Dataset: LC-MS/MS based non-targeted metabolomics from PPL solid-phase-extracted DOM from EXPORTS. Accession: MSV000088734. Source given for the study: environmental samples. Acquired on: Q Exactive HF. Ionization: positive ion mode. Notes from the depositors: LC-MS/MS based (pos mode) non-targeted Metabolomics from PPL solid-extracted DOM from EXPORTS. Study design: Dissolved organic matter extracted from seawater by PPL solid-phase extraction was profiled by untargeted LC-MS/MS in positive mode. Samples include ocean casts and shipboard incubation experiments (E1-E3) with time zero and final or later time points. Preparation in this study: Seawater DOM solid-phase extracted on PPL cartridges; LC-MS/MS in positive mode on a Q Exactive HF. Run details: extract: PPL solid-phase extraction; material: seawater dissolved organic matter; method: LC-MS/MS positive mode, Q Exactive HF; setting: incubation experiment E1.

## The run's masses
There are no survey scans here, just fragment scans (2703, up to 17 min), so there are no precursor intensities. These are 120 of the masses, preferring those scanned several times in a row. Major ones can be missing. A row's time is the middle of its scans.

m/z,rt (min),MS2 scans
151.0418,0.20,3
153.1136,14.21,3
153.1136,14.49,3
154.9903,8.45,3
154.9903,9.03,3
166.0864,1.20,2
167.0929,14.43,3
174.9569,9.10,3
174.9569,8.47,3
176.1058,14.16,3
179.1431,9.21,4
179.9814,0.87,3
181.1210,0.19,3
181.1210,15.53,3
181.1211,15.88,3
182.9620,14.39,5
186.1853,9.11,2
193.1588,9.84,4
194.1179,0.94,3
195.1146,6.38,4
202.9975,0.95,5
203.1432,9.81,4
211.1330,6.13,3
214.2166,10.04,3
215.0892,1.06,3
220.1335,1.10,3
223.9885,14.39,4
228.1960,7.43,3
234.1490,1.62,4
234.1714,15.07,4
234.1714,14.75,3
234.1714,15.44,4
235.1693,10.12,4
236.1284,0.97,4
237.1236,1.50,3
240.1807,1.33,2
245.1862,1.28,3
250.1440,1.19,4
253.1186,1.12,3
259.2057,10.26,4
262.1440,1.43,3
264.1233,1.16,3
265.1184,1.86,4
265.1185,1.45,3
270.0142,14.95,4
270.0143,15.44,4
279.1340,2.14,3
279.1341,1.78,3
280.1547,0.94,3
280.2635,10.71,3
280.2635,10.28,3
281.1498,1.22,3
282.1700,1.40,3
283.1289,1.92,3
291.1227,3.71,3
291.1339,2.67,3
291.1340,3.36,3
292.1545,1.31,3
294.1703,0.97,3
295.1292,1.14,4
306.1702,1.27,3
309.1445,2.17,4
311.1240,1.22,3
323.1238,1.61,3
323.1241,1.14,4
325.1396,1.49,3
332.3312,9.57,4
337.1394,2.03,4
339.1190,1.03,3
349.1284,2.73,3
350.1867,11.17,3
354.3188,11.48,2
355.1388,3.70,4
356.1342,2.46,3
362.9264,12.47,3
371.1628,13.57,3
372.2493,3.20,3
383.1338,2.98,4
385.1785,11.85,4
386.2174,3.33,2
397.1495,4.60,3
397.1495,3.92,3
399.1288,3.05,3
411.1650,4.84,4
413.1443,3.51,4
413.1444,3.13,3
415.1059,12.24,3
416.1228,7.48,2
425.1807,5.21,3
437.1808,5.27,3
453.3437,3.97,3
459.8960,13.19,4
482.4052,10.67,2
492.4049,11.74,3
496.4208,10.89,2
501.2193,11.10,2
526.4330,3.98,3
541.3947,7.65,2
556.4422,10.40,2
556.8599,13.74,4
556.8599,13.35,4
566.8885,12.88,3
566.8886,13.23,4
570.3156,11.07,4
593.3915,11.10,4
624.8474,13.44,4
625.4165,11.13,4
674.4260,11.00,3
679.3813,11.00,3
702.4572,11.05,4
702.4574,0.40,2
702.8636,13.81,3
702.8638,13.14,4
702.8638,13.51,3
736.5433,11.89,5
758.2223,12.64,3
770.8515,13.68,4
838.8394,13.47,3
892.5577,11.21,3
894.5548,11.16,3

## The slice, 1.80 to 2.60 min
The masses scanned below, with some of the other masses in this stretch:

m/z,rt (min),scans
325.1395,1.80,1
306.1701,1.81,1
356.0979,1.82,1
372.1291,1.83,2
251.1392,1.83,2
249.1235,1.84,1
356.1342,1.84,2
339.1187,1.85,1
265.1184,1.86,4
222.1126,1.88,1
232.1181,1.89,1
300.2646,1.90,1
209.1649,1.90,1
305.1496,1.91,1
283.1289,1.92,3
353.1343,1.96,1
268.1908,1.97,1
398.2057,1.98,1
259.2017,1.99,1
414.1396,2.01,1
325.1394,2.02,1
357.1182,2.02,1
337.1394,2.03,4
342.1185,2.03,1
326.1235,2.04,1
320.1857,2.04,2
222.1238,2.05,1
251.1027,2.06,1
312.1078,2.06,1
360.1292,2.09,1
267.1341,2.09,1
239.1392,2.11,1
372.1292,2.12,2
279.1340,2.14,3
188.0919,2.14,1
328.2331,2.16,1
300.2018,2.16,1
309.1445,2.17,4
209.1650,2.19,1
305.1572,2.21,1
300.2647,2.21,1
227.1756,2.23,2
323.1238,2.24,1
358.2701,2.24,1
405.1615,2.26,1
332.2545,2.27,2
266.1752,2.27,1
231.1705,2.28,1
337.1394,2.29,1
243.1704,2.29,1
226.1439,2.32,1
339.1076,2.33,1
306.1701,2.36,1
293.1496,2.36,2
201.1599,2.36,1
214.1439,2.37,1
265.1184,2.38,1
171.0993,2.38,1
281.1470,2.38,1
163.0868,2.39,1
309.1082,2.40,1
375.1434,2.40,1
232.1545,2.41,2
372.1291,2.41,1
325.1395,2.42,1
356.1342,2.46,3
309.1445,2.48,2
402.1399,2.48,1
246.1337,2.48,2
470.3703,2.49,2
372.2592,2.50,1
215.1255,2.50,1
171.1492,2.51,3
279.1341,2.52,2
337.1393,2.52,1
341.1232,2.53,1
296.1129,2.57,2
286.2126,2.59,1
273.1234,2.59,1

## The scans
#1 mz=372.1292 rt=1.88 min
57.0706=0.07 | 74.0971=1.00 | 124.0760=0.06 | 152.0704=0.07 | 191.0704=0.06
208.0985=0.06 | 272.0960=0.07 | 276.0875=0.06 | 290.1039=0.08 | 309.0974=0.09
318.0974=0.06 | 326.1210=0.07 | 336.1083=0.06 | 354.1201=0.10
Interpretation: C16H22NO9+; most likely C16H21NO9 as [M+H]+. No structure assigned.
Assigned peaks: 57.0706 C4H9+; 74.0971 C4H12N+; 124.0760 C7H10NO+; 152.0704 C8H10NO2+; 191.0704 C11H11O3+; 276.0875 C14H14NO5+; 290.1039 C15H16NO5+; 309.0974 C15H17O7+ loss of CH5NO2; 318.0974 C16H16NO6+ loss of 3 H2O; 336.1083 C16H18NO7+ loss of 2 H2O; 354.1201 C16H20NO8+ loss of H2O

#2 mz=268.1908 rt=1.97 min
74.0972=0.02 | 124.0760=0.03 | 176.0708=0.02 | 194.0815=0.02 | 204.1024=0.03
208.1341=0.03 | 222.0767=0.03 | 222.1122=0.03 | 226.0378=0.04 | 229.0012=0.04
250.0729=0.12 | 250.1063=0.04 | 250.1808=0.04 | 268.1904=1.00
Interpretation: C15H26NO3+; most likely C15H25NO3 as [M+H]+. No structure assigned.

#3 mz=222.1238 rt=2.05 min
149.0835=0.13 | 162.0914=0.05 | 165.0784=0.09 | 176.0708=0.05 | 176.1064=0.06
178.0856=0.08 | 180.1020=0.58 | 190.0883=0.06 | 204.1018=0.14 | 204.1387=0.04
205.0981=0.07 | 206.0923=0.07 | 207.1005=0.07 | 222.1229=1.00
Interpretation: C11H16N3O2+; most likely C11H15N3O2 as [M+H]+. No structure assigned.
Ranked candidates for C11H15N3O2 [M+H]+: 7,8-dimethoxy-4,5-dihydro-1H-1,3-benzodiazepin-2-amine, COc1cc2c(cc1OC)NC(N)=NCC2, p=0.43; 5-(3,4-dimethoxyphenyl)-4,5-dihydro-1H-imidazol-2-amine, COc1ccc(C2CN=C(N)N2)cc1OC, p=0.12; 6,7-dimethoxy-N-methyl-3,4-dihydro-1H-quinazolin-2-imine, CN=C1NCc2cc(OC)c(OC)cc2N1, p=0.03; other, p=0.42
Assigned peaks: 149.0835 C9H11NO+•; 162.0914 C10H12NO+ loss of CH4N2O; 165.0784 C9H11NO2+•; 176.0708 C10H10NO2+ loss of CH6N2; 180.1020 C10H14NO2+ loss of CH2N2; 205.0981 C11H13N2O2+ loss of NH3; 206.0923 C10H12N3O2+ loss of CH4; 207.1005 C10H13N3O2+•; 222.1229 C11H16N3O2+ precursor

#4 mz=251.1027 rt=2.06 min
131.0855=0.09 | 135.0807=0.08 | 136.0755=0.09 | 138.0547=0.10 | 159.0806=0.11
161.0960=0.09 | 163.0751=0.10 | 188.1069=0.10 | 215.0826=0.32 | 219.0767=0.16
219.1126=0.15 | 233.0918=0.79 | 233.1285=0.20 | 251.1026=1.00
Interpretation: Ion formula C12H15N2O4+; adduct and structure open.
Assigned peaks: 131.0855 C10H11+; 135.0807 C9H11O+; 136.0755 C8H10NO+; 138.0547 C7H8NO2+; 159.0806 C11H11O+ loss of CH4N2O3; 161.0960 C11H13O+ loss of CH2N2O3; 163.0751 C10H11O2+ loss of C2H4N2O2; 215.0826 C12H11N2O2+ loss of 2 H2O; 219.0767 C11H11N2O3+ loss of CH4O; 233.0918 C12H13N2O3+ loss of H2O; 251.1026 C12H15N2O4+ precursor

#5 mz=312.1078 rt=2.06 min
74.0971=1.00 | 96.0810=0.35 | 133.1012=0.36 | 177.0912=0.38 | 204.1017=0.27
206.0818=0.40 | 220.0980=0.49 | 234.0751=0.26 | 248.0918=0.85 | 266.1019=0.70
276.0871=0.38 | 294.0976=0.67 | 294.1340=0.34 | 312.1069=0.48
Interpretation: Ion formula C14H18NO7+; adduct and structure open.
Assigned peaks: 74.0971 C4H12N+; 96.0810 C6H10N+; 133.1012 C10H13+; 177.0912 C11H13O2+; 204.1017 C12H14NO2+; 206.0818 C11H12NO3+; 220.0980 C12H14NO3+ loss of C2H4O4; 248.0918 C13H14NO4+ loss of CH2O2 + H2O; 276.0871 C14H14NO5+ loss of 2 H2O; 294.0976 C14H16NO6+ loss of H2O; 312.1069 C14H18NO7+ precursor

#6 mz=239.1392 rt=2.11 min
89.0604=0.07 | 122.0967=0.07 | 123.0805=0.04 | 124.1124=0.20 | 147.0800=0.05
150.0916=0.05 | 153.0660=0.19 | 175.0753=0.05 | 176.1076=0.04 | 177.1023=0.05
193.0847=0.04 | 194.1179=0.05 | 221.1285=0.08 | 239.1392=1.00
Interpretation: C12H19N2O3+; most likely C12H18N2O3 as [M+H]+. No structure assigned.
Assigned peaks: 122.0967 C8H12N+; 123.0805 C8H11O+; 124.1124 C8H14N+; 147.0800 C10H11O+ loss of C2H8N2O2; 150.0916 C9H12NO+ loss of C3H7NO2; 153.0660 C7H9N2O2+ loss of C5H10O; 175.0753 C11H11O2+; 176.1076 C11H14NO+ loss of CH5NO2; 177.1023 C10H13N2O+ loss of C2H6O2; 194.1179 C11H16NO2+ loss of CH3NO; 221.1285 C12H17N2O2+ loss of H2O; 239.1392 C12H19N2O3+ precursor

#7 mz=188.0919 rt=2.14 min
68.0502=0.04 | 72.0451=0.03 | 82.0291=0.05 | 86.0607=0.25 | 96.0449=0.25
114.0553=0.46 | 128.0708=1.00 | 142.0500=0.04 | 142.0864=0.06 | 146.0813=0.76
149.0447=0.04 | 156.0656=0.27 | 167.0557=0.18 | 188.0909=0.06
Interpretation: C8H14NO4+; most likely C8H13NO4 as [M+H]+. No structure assigned.
Ranked candidates for C8H13NO4 [M+H]+: methyl (2S,4R)-1-acetyl-4-hydroxypyrrolidine-2-carboxylate, COC(=O)C1CC(O)CN1C(C)=O, p=0.09; methyl (Z)-2-acetamido-4-methoxybut-2-enoate, COCC=C(NC(C)=O)C(=O)OC, p=0.06; other, p=0.85
Assigned peaks: 68.0502 C4H6N+; 82.0291 C4H4NO+; 86.0607 C4H8NO+; 96.0449 C5H6NO+ loss of C3H8O3; 114.0553 C5H8NO2+ loss of C3H6O2; 128.0708 C6H10NO2+ loss of C2H4O2; 142.0500 C6H8NO3+ loss of C2H6O; 142.0864 C7H12NO2+ loss of CH2O2; 146.0813 C6H12NO3+ loss of C2H2O; 156.0656 C7H10NO3+ loss of CH4O; 188.0909 C8H14NO4+ precursor

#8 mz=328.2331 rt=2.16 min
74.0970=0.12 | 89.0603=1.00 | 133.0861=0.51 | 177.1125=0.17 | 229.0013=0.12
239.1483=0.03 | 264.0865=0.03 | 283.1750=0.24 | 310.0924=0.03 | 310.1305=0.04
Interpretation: C14H34NO7+; most likely C14H30O7 as [M+NH4]+. No structure assigned.
Ranked candidates for C14H30O7 [M+NH4]+: CCOCCOCCOCCOCCOCCOCCO, p=0.48; CCC(O)COCCOCCOCCOCCOCCO, p=0.03; other, p=0.49
Assigned peaks: 89.0603 C4H9O2+; 133.0861 C6H13O3+; 177.1125 C8H17O4+; 283.1750 C12H27O7+ loss of C2H7N

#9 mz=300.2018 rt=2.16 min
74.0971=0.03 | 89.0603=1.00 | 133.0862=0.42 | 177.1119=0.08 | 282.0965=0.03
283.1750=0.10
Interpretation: Hexaethylene glycol, OCCOCCOCCOCCOCCOCCO; C12H26O7, [M+NH4]+. No standard was run. Class: Organooxygen compounds.
Ranked candidates for C12H26O7 [M+NH4]+: Hexaethylene glycol, OCCOCCOCCOCCOCCOCCO, p=0.94; other, p=0.06
Assigned peaks: 89.0603 C4H9O2+; 133.0862 C6H13O3+; 283.1750 C12H27O7+ loss of NH3

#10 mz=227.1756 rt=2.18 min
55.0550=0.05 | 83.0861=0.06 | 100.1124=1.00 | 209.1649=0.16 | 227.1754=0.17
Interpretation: Ion formula C12H23N2O2+; adduct and structure open.
Assigned peaks: 55.0550 C4H7+; 83.0861 C6H11+; 100.1124 C6H14N+; 209.1649 C12H21N2O+ loss of H2O; 227.1754 C12H23N2O2+ precursor

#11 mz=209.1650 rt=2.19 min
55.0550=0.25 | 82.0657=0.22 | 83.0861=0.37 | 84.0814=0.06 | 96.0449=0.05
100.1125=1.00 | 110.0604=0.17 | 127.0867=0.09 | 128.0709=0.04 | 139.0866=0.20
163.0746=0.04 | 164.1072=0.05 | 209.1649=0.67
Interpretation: Ion formula C12H21N2O+; adduct and structure open.
Assigned peaks: 55.0550 C4H7+; 82.0657 C5H8N+; 83.0861 C6H11+; 84.0814 C5H10N+; 96.0449 C5H6NO+; 100.1125 C6H14N+; 110.0604 C6H8NO+ loss of C6H13N; 127.0867 C6H11N2O+ loss of C6H10; 139.0866 C7H11N2O+ loss of C5H10; 164.1072 C10H14NO+ loss of C2H7N; 209.1649 C12H21N2O+ precursor

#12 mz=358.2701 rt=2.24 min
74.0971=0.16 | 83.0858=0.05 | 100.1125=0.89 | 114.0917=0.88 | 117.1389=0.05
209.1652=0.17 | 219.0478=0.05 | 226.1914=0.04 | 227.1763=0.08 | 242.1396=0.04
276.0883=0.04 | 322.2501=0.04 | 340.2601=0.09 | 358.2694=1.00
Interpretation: C18H36N3O4+; most likely C18H35N3O4 as [M+H]+. No structure assigned. Class: Fatty Acyls.
Ranked candidates for C18H35N3O4 [M+H]+: 6-[6-(6-aminohexanoylamino)hexanoylamino]hexanoic acid, NCCCCCC(=O)NCCCCCC(=O)NCCCCCC(=O)O, p=0.06; NCCCCCCNC(=O)CCCCC(=O)NCCCCCC(=O)O (in silico), p=0.05; other, p=0.89
Assigned peaks: 74.0971 C4H12N+; 83.0858 C6H11+; 100.1125 C6H14N+; 114.0917 C6H12NO+; 117.1389 C6H17N2+; 209.1652 C12H21N2O+; 226.1914 C12H24N3O+; 227.1763 C12H23N2O2+; 242.1396 C12H20NO4+; 322.2501 C18H32N3O2+ loss of 2 H2O; 340.2601 C18H34N3O3+ loss of H2O; 358.2694 C18H36N3O4+ precursor

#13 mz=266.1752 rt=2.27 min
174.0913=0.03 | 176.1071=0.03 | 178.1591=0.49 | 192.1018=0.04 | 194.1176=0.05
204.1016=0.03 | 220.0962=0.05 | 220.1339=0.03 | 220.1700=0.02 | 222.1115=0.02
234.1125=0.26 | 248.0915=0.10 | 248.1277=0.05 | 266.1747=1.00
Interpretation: Ion formula C15H24NO3+; adduct and structure open.
Assigned peaks: 176.1071 C11H14NO+ loss of C4H10O2; 178.1591 C12H20N+ loss of C3H4O3; 192.1018 C11H14NO2+ loss of C4H10O; 194.1176 C11H16NO2+ loss of C4H8O; 204.1016 C12H14NO2+; 220.1339 C13H18NO2+ loss of C2H6O; 220.1700 C14H22NO+ loss of CH2O2; 266.1747 C15H24NO3+ precursor

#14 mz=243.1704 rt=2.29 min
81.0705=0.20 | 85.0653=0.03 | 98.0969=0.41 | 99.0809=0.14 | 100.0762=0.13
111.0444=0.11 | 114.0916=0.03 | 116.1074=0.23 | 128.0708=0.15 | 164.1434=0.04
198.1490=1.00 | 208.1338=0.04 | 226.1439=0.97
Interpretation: Ion formula C12H23N2O3+; adduct and structure open.
Assigned peaks: 81.0705 C6H9+; 98.0969 C6H12N+; 99.0809 C6H11O+; 100.0762 C5H10NO+; 111.0444 C6H7O2+; 116.1074 C6H14NO+; 128.0708 C6H10NO2+; 164.1434 C11H18N+ loss of CH5NO3; 198.1490 C11H20NO2+ loss of CH3NO; 226.1439 C12H20NO3+ loss of NH3

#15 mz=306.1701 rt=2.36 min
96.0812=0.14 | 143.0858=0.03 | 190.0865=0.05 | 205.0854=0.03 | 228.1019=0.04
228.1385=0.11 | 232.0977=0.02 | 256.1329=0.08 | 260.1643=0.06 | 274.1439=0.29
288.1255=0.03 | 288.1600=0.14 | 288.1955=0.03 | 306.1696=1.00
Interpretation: C17H24NO4+; most likely C17H23NO4 as [M+H]+. No structure assigned.
Assigned peaks: 96.0812 C6H10N+; 143.0858 C11H11+; 190.0865 C11H12NO2+; 228.1019 C14H14NO2+; 228.1385 C15H18NO+ loss of C2H6O3; 232.0977 C13H14NO3+ loss of C4H10O; 260.1643 C16H22NO2+ loss of CH2O2; 274.1439 C16H20NO3+ loss of CH4O; 288.1600 C17H22NO3+ loss of H2O; 306.1696 C17H24NO4+ precursor

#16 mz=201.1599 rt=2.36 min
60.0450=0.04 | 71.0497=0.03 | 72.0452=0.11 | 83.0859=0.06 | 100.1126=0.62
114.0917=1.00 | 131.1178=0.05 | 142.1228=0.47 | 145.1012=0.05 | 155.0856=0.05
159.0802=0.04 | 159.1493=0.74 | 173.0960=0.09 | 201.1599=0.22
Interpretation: Tentatively N,n'-diacetyl-1,6-diaminohexane, CC(=O)NCCCCCCNC(C)=O (C10H20N2O2, [M+H]+).
Ranked candidates for C10H20N2O2 [M+H]+: N,n'-diacetyl-1,6-diaminohexane, CC(=O)NCCCCCCNC(C)=O, p=0.57; other, p=0.43
Assigned peaks: 60.0450 C2H6NO+; 72.0452 C3H6NO+; 83.0859 C6H11+; 100.1126 C6H14N+; 114.0917 C6H12NO+ loss of C4H9NO; 131.1178 C6H15N2O+ loss of C4H6O; 142.1228 C8H16NO+ loss of C2H5NO; 159.1493 C8H19N2O+ loss of C2H2O; 201.1599 C10H21N2O2+ precursor

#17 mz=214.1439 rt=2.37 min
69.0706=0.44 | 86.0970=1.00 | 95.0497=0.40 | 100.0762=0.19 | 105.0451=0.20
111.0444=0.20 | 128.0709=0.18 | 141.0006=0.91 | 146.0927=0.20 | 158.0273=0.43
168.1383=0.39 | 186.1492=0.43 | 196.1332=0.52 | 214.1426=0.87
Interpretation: Mass differences fit H2O to 196.1332, CO to 186.1492, CH2O2 to 168.1383. By mass alone: 168.1383 C10H18NO+, 146.0927 C5H12N3O2+, 128.0709 C6H10NO2+, 111.0444 C6H7O2+, 100.0762 C5H10NO+, 95.0497 C6H7O+, 86.0970 C5H12N+. Commonly read as 86.0970 (leucine or isoleucine immonium), though other structures fit. Formula: undetermined. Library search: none.

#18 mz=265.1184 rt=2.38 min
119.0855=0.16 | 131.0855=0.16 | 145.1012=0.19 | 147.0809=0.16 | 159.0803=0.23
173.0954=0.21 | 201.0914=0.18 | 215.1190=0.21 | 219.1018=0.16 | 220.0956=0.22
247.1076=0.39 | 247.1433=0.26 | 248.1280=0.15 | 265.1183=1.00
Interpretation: Ion formula probably C13H17N2O4+.
Assigned peaks: 119.0855 C9H11+; 131.0855 C10H11+; 145.1012 C11H13+; 147.0809 C10H11O+; 159.0803 C11H11O+; 247.1076 C13H15N2O3+ loss of H2O; 265.1183 C13H17N2O4+ precursor

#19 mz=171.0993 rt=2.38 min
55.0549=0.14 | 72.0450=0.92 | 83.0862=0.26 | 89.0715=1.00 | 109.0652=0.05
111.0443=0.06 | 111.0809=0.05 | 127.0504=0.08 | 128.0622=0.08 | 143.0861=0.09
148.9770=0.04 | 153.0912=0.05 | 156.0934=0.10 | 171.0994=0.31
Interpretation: By mass alone: 127.0504 C5H7N2O2+, 111.0443 C6H7O2+. Formula: undetermined. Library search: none.

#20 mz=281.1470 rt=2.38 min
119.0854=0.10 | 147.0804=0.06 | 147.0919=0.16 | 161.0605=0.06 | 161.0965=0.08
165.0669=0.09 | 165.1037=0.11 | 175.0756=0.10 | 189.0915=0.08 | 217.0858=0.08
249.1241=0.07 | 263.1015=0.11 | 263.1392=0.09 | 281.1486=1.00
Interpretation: C12H22N2NaO4+; most likely C12H22N2O4 as [M+Na]+. No structure assigned. This ion alone may not settle the call.
Assigned peaks: 119.0854 C9H11+; 147.0804 C10H11O+; 147.0919 C9H11N2+; 161.0605 C10H9O2+; 161.0965 C11H13O+; 175.0756 C11H11O2+; 189.0915 C12H13O2+; 281.1486 C12H22N2NaO4+ precursor

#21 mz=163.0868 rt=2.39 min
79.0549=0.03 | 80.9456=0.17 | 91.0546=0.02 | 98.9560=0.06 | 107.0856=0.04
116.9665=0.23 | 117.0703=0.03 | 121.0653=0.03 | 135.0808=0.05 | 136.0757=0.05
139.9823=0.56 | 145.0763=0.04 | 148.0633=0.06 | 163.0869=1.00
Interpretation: Ion formula probably C9H11N2O+.

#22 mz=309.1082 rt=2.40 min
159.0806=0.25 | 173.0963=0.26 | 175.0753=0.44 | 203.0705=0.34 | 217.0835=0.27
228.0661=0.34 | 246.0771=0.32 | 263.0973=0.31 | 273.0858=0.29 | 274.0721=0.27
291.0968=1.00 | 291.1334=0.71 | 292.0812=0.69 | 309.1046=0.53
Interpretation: C14H17N2O6+; most likely C14H16N2O6 as [M+H]+. No structure assigned. This scan alone may not settle the call.
Assigned peaks: 159.0806 C11H11O+; 173.0963 C12H13O+; 175.0753 C11H11O2+; 203.0705 C12H11O3+; 217.0835 C8H13N2O5+ loss of C6H4O; 228.0661 C13H10NO3+; 246.0771 C13H12NO4+ loss of CH5NO2; 274.0721 C14H12NO5+ loss of H2O + NH3

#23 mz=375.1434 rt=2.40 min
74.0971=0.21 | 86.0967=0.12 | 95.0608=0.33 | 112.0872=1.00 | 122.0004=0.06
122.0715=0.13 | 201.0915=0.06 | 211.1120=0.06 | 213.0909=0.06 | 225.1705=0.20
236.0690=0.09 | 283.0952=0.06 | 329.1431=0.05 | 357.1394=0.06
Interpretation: By mass alone: 122.0715 C6H8N3+, 112.0872 C5H10N3+, 95.0608 C5H7N2+, 86.0967 C5H12N+. Formula: undetermined. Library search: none.

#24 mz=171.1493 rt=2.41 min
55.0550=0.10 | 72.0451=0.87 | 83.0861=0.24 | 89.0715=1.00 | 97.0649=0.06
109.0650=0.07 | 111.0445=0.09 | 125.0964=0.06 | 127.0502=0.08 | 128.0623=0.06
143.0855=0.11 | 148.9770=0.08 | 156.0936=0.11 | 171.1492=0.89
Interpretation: Tentatively 3-Cyclohexyl-1,1-dimethylurea, CN(C)C(=O)NC1CCCCC1 (C9H18N2O, [M+H]+).
Ranked candidates for C9H18N2O [M+H]+: 3-Cyclohexyl-1,1-dimethylurea, CN(C)C(=O)NC1CCCCC1, p=0.63; other, p=0.37
Assigned peaks: 55.0550 C4H7+; 72.0451 C3H6NO+ loss of C6H13N; 83.0861 C6H11+ loss of C3H8N2O; 89.0715 C3H9N2O+ loss of C6H10; 97.0649 C6H9O+ loss of C3H10N2; 125.0964 C8H13O+ loss of CH6N2; 171.1492 C9H19N2O+ precursor

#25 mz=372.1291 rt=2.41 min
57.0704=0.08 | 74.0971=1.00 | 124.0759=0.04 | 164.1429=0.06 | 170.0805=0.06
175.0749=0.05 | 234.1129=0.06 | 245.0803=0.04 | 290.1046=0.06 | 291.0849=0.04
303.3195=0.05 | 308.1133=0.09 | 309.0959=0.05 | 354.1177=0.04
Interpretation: C16H22NO9+; most likely C16H21NO9 as [M+H]+. No structure assigned. This scan alone may not settle the call.
Assigned peaks: 57.0704 C4H9+; 74.0971 C4H12N+; 124.0759 C7H10NO+; 164.1429 C11H18N+; 175.0749 C11H11O2+; 234.1129 C13H16NO3+; 308.1133 C15H18NO6+ loss of CH2O2 + H2O

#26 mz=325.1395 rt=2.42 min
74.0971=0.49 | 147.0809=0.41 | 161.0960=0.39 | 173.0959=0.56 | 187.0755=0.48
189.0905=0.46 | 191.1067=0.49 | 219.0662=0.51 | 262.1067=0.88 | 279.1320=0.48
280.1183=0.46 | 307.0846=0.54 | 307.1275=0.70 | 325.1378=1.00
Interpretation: Mass differences fit CH3NO to 280.1183. By mass alone: 74.0971 C4H12N+. Formula: undetermined. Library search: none.

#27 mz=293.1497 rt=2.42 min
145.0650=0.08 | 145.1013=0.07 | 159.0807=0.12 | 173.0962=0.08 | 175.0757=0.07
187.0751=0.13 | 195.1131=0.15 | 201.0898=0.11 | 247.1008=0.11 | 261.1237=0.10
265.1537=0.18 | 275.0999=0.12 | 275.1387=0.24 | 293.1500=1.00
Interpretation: Ion formula probably C15H21N2O4+.
Assigned peaks: 145.0650 C10H9O+; 145.1013 C11H13+; 159.0807 C11H11O+; 173.0962 C12H13O+; 175.0757 C11H11O2+; 187.0751 C12H11O2+; 195.1131 C10H15N2O2+ loss of C5H6O2; 261.1237 C14H17N2O3+ loss of CH4O; 293.1500 C15H21N2O4+ precursor

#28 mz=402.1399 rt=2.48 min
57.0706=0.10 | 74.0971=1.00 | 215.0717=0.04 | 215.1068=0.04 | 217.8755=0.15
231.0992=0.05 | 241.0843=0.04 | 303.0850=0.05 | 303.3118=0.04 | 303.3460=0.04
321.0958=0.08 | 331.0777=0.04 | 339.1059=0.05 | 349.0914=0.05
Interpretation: Ion formula probably C17H24NO10+. This ion alone may not settle the call.
Assigned peaks: 57.0706 C4H9+; 74.0971 C4H12N+

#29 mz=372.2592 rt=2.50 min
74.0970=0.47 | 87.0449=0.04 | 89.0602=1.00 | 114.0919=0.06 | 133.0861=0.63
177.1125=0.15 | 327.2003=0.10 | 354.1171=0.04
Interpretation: Ion formula probably C16H38NO8+.
Assigned peaks: 89.0602 C4H9O2+; 133.0861 C6H13O3+; 177.1125 C8H17O4+

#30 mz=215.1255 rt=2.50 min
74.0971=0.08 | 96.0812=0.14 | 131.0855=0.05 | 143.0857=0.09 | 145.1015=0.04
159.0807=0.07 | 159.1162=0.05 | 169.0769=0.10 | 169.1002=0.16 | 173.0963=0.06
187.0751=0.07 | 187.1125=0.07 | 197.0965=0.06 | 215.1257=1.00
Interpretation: Ion formula C9H20NaO4+; adduct and structure open. This ion alone may not settle the call.

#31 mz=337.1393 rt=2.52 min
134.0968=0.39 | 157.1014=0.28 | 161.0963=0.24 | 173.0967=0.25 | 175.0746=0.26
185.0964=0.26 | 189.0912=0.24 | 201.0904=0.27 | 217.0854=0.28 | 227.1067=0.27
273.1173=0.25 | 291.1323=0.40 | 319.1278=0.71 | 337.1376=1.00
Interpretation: By mass alone: 161.0963 C11H13O+, 157.1014 C12H13+, 134.0968 C9H12N+. Formula: undetermined. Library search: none.

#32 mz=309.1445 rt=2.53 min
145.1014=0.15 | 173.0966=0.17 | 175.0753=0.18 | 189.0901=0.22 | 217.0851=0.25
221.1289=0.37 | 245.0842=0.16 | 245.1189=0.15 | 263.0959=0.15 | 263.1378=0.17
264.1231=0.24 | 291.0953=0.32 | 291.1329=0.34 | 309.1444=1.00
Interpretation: Ion formula probably C15H21N2O5+.
Assigned peaks: 145.1014 C11H13+; 173.0966 C12H13O+; 175.0753 C11H11O2+; 221.1289 C12H17N2O2+ loss of C3H4O3; 264.1231 C14H18NO4+ loss of CH3NO; 309.1444 C15H21N2O5+ precursor

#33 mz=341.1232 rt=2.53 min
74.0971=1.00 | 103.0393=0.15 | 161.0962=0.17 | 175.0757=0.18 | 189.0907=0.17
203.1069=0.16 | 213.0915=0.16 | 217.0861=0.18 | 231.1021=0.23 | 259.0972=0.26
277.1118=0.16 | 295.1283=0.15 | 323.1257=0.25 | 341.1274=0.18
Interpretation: Ion formula probably C16H21O8+.
Assigned peaks: 103.0393 C4H7O3+; 161.0962 C11H13O+; 175.0757 C11H11O2+; 189.0907 C12H13O2+; 203.1069 C13H15O2+; 213.0915 C14H13O2+; 217.0861 C13H13O3+; 231.1021 C14H15O3+; 259.0972 C15H15O4+; 341.1274 C16H21O8+ precursor

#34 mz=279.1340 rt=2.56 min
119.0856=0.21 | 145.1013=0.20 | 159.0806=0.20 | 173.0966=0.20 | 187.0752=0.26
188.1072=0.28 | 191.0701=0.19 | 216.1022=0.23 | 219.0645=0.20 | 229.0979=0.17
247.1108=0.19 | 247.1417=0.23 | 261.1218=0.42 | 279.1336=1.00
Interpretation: Ion formula probably C14H19N2O4+. This scan alone may not settle the call.
Ranked candidates for C14H18N2O4 [M+H]+: Moskene, Cc1c([N+](=O)[O-])cc2c(c1[N+](=O)[O-])C(C)(C)CC2(C)C, p=0.27; other, p=0.73
Assigned peaks: 119.0856 C9H11+; 145.1013 C11H13+; 159.0806 C11H11O+; 173.0966 C12H13O+; 187.0752 C12H11O2+ loss of C2H8N2O2; 188.1072 C12H14NO+ loss of C2H5NO3; 191.0701 C11H11O3+ loss of C3H8N2O; 216.1022 C13H14NO2+ loss of CH5NO2; 229.0979 C13H13N2O2+; 279.1336 C14H19N2O4+ precursor

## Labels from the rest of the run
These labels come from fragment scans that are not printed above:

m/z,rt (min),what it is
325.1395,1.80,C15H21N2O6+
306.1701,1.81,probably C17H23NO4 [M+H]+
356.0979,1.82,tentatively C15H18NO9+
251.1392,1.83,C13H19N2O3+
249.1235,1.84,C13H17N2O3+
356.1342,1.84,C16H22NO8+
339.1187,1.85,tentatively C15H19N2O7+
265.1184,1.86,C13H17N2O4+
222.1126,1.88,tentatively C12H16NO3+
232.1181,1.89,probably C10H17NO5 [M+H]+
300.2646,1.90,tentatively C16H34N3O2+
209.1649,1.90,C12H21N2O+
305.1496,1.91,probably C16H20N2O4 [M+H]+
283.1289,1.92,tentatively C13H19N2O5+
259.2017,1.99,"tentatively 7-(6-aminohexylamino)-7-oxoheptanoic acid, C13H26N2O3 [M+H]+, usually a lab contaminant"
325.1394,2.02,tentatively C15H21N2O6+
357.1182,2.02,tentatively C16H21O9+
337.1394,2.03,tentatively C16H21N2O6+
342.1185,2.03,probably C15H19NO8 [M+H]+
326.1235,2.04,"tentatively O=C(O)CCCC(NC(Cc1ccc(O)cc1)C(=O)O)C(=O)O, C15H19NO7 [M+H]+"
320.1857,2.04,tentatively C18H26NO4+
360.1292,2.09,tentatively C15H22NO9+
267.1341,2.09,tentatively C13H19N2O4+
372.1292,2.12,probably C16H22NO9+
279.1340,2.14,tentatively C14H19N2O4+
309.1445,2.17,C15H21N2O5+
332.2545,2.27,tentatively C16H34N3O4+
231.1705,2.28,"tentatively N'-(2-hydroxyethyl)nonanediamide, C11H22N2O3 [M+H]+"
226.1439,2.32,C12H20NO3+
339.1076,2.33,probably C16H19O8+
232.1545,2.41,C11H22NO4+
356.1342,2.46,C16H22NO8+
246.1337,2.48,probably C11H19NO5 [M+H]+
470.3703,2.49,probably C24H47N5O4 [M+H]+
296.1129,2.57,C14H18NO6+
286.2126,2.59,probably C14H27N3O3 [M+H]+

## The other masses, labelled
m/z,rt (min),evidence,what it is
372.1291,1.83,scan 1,probably C16H21NO9 [M+H]+
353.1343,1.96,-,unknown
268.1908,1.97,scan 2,probably C15H25NO3 [M+H]+
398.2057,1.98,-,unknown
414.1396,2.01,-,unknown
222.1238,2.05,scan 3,probably C11H15N3O2 [M+H]+
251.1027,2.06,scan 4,C12H15N2O4+
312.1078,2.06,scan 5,C14H18NO7+
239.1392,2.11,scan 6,probably C12H18N2O3 [M+H]+
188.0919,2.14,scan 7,probably C8H13NO4 [M+H]+
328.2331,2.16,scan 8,"probably C14H30O7 [M+NH4]+, in a PEG-type series, so probably a contaminant"
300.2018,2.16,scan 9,"Hexaethylene glycol, C12H26O7 [M+NH4]+, usually a lab contaminant"
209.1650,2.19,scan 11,C12H21N2O+
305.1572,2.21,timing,"probably [M+Na]+ of the molecule that gives 300.2018 (Hexaethylene glycol), usually a lab contaminant"
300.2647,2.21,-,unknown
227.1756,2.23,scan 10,C12H23N2O2+
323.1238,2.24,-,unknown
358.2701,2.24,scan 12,probably C18H35N3O4 [M+H]+
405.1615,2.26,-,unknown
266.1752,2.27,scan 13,C15H24NO3+
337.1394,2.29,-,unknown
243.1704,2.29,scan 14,C12H23N2O3+
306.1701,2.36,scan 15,probably C17H23NO4 [M+H]+
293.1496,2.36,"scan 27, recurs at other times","tentatively C15H21N2O4+ (perhaps background, or a peak's tail)"
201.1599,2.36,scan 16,"tentatively N,n'-diacetyl-1,6-diaminohexane, C10H20N2O2 [M+H]+"
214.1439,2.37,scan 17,unknown
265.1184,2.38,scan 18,tentatively C13H17N2O4+
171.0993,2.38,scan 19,unknown
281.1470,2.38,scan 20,probably C12H22N2O4 [M+Na]+
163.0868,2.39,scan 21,tentatively C9H11N2O+
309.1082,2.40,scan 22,probably C14H16N2O6 [M+H]+
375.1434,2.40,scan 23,unknown
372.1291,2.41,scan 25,probably C16H21NO9 [M+H]+
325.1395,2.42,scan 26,unknown
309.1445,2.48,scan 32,tentatively C15H21N2O5+
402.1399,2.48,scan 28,tentatively C17H24NO10+
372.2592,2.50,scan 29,"tentatively C16H38NO8+, in a PEG-type series, so probably a contaminant"
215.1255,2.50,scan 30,probably C9H20NaO4+
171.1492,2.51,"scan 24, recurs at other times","tentatively 3-Cyclohexyl-1,1-dimethylurea, C9H18N2O [M+H]+ (perhaps background, or a peak's tail)"
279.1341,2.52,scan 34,tentatively C14H19N2O4+
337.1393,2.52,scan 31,unknown
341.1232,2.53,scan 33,tentatively C16H21O8+
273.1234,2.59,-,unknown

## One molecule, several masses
- At 2.16 min, 2 masses probably come from one molecule, Hexaethylene glycol (C12H26O7), usually a lab contaminant: 300.2018 [M+NH4]+ and 305.1572 [M+Na]+.